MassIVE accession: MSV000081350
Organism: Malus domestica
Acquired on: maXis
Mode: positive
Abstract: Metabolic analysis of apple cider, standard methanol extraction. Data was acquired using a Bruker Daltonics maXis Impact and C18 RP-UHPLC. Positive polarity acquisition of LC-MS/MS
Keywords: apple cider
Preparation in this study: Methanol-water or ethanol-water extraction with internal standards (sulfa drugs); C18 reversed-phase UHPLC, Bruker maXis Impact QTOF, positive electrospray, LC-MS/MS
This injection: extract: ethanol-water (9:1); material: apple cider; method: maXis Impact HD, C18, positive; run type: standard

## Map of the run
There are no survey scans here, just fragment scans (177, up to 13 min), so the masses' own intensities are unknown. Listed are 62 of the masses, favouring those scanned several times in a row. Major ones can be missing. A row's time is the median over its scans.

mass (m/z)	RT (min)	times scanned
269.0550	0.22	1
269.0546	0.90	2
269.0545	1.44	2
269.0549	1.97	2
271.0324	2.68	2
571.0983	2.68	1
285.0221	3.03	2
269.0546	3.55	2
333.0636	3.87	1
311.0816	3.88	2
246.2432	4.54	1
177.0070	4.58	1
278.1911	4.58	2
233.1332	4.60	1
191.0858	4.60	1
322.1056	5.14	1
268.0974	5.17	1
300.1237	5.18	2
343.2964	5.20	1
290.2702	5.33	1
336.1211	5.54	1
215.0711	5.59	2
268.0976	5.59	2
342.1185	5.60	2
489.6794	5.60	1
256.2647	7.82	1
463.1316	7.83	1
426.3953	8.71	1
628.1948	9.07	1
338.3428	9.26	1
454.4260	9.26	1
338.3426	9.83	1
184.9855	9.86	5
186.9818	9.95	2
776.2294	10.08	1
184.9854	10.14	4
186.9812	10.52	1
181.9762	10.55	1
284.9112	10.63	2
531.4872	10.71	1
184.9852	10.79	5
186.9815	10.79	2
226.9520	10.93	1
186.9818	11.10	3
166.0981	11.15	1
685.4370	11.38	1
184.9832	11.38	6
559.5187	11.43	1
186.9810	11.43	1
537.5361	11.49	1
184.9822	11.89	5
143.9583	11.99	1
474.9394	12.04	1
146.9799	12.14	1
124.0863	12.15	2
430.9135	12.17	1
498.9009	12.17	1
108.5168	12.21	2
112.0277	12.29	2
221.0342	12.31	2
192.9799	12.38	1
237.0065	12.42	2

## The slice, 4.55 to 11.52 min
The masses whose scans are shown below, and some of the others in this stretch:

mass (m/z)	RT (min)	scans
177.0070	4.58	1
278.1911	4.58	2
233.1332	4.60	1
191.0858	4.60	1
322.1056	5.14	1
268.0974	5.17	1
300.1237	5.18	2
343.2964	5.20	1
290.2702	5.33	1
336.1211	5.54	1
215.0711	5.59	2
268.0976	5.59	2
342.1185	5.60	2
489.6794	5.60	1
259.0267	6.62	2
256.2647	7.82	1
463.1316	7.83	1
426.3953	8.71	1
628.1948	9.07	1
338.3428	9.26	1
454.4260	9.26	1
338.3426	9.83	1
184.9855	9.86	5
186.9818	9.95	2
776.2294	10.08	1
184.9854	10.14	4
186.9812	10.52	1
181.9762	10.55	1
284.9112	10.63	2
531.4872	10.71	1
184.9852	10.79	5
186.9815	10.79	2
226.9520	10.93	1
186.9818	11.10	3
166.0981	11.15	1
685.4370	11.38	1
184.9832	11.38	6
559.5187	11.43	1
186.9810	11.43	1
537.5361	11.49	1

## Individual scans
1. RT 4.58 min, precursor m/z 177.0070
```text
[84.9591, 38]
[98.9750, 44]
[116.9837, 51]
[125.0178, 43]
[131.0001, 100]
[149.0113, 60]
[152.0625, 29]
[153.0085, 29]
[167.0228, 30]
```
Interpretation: Probably not a sample metabolite as such: calcium adduct ion, CaC4H9O5+. (p = 0.78)

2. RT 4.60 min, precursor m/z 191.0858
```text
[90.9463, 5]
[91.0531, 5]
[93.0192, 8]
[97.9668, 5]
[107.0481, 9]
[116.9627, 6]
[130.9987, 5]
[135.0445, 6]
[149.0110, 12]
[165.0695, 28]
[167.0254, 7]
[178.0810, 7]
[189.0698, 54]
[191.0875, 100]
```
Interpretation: Candidate ion formulas, none certain: C15H11+ 0.75. Under C15H11+: peaks explained: 165.0695 C13H9+, 91.0531 C7H7+.

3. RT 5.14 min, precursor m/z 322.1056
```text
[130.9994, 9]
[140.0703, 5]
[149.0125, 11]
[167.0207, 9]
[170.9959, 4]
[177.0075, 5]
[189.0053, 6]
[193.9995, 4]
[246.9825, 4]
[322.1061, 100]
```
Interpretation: Ion formula C17H17NNaO4+; adduct and structure open. This ion alone may not settle the call.

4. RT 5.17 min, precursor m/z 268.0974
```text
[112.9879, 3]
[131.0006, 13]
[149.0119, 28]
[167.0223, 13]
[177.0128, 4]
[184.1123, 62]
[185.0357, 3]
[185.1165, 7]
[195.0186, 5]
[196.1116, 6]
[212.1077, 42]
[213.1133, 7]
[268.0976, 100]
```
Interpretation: Tentative composition C16H14NO3+. (p = 0.76). Class: Coumarins and derivatives.
Assigned peaks: 184.1123 C13H14N+ (loss of C3O3); 196.1116 C14H14N+ (loss of C2O3); 212.1077 C14H14NO+ (loss of C2O2); 268.0976 C16H14NO3+ (precursor)

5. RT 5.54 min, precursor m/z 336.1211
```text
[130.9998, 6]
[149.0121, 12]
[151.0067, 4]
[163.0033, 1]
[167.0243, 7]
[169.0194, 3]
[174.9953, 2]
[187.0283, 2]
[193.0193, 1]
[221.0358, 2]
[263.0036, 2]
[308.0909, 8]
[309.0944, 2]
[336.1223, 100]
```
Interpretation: Ion formula C18H19NNaO4+; adduct and structure open. This ion alone may not settle the call.

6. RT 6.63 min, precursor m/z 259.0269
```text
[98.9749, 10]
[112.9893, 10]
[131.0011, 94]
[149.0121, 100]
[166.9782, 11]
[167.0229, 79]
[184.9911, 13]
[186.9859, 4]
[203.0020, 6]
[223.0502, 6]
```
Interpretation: Likely metal adduct ion. (p = 0.82)

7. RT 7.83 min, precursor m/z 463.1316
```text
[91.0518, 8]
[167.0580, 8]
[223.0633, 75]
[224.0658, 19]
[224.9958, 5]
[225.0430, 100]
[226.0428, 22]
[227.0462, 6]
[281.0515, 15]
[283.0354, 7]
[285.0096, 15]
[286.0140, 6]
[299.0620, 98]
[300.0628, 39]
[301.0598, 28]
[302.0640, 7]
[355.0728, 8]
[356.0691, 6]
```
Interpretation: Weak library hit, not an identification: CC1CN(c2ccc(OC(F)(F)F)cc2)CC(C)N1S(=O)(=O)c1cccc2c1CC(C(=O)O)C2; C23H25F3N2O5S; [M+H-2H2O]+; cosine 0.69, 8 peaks.

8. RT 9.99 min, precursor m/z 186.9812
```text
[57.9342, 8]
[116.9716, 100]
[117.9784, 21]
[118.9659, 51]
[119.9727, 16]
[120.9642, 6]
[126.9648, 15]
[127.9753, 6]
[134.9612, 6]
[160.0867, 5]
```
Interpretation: Likely inorganic or metal-containing ion. (p = 0.80)

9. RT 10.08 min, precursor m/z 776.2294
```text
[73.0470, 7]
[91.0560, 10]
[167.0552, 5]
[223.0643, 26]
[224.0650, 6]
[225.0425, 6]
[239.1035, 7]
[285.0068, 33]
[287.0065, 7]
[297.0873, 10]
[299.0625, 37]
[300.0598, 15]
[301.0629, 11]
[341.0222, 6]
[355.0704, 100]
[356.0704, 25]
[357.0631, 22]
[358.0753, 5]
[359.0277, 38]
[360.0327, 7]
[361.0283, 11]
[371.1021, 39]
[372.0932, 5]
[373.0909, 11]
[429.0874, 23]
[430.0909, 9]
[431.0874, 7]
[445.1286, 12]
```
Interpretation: Likely siloxane background ion. (p = 0.95)

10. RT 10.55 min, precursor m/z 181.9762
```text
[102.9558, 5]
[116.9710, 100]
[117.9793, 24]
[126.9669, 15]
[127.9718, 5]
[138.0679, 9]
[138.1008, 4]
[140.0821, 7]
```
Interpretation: Likely inorganic or metal-containing ion. (p = 0.80)

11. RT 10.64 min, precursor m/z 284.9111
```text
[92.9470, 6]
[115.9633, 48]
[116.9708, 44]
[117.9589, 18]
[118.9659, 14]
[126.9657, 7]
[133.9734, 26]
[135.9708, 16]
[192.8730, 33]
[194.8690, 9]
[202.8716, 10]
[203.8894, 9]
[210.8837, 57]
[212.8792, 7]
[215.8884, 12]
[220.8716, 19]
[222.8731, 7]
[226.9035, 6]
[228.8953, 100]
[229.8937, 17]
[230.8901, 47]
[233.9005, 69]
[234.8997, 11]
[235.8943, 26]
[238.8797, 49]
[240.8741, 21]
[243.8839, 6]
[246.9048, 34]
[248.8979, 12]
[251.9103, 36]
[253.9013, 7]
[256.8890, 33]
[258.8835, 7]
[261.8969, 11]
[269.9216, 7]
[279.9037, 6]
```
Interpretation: Likely inorganic or metal-containing ion. (p = 0.80)

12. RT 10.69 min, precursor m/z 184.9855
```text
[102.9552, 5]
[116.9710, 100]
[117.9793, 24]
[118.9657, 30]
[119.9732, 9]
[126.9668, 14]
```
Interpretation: Likely inorganic or metal-containing ion. (p = 0.80)

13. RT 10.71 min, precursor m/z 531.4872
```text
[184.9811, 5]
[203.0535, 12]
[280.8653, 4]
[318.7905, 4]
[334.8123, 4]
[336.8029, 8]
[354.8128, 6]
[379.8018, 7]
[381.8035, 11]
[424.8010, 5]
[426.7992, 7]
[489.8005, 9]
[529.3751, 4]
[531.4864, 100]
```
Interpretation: Ion formula C32H64N2NaO2+; adduct and structure open. This ion alone may not settle the call.

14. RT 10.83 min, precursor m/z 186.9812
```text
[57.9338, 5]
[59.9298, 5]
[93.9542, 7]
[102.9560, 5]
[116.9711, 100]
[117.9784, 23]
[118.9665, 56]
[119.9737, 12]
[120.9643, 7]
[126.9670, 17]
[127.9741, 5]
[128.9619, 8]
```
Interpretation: Likely inorganic or metal-containing ion. (p = 0.80)

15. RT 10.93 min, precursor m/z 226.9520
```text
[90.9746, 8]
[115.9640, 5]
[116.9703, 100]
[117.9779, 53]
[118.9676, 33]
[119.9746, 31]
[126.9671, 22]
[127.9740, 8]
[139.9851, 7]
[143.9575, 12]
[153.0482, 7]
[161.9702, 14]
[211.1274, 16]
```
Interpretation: Likely salt cluster ion. (p = 0.80)

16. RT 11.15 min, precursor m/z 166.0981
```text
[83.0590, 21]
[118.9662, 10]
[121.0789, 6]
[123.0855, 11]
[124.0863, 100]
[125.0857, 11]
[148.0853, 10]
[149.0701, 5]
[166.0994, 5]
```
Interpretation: Tentative composition C8H12N3O+. This scan alone may not settle the call. (p = 0.59).
Assigned peaks: 124.0863 C6H10N3+ (loss of C2H2O); 149.0701 C8H9N2O+ (loss of NH3); 166.0994 C8H12N3O+ (precursor)

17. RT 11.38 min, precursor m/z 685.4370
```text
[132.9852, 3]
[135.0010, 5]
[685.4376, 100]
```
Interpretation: Ion formula C42H63NaO4P+; adduct and structure open. This ion alone may not settle the call.

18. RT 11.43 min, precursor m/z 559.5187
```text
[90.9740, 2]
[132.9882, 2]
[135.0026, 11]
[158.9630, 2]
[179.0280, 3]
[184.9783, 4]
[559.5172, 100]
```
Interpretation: Ion formula C34H68N2NaO2+; adduct and structure open. This ion alone may not settle the call.

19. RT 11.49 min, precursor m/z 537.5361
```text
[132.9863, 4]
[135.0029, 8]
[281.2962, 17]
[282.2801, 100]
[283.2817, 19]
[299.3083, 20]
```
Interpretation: [M+H]+ of C34H68N2O2; a weak lead is N-[2-(hexadecanoylamino)ethyl]hexadecanamide, CCCCCCCCCCCCCCCC(=O)NCCNC(=O)CCCCCCCCCCCCCCC or something close to it. This scan alone may not settle the call. (p = 0.67).
Assigned peaks: 281.2962 C18H37N2+; 282.2801 C18H36NO+

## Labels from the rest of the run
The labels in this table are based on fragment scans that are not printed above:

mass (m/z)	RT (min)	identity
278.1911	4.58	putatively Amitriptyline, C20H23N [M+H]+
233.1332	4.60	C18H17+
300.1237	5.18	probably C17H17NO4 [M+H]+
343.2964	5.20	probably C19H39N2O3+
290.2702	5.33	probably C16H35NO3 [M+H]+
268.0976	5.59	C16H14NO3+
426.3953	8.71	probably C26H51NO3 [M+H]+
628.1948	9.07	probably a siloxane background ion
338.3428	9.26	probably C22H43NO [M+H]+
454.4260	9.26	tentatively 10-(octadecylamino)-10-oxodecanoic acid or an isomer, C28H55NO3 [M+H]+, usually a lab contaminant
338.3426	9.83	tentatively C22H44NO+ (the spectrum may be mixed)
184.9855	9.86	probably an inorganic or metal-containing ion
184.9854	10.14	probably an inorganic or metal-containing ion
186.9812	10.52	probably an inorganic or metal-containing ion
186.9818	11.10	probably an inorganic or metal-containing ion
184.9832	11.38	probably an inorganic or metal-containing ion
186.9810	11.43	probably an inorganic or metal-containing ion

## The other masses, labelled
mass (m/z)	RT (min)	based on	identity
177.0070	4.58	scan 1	probably a calcium adduct ion
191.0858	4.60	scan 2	unassigned
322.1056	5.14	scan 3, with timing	probably [M+Na]+ of the molecule that gives 300.1237 (C17H17NO4)
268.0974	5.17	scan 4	tentatively C16H14NO3+
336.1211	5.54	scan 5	probably C18H19NNaO4+
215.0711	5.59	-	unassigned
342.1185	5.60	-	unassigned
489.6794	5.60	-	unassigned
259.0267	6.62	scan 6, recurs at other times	probably a metal adduct ion (perhaps background, or a peak's tail)
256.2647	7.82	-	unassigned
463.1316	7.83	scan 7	unassigned
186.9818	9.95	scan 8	probably an inorganic or metal-containing ion
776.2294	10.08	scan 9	probably a siloxane background ion
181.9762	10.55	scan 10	probably an inorganic or metal-containing ion
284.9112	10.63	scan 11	probably an inorganic or metal-containing ion
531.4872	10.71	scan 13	probably C32H64N2NaO2+
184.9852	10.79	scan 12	probably an inorganic or metal-containing ion
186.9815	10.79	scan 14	probably an inorganic or metal-containing ion
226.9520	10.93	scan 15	probably a salt cluster ion
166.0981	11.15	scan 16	tentatively C8H12N3O+
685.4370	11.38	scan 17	probably C42H63NaO4P+
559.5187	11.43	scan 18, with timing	probably [M+Na]+ of the molecule that gives 537.5361 (tentatively N-[2-(hexadecanoylamino)ethyl]hexadecanamide or an isomer), usually a lab contaminant
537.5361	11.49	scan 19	tentatively N-[2-(hexadecanoylamino)ethyl]hexadecanamide or an isomer, C34H68N2O2 [M+H]+, usually a lab contaminant

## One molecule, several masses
- At 5.18 min, 2 masses probably come from one molecule, C17H17NO4: 300.1237 [M+H]+ and 322.1056 [M+Na]+.
- At 11.49 min, 2 masses probably come from one molecule, tentatively N-[2-(hexadecanoylamino)ethyl]hexadecanamide or an isomer (C34H68N2O2), usually a lab contaminant: 537.5361 [M+H]+ and 559.5187 [M+Na]+.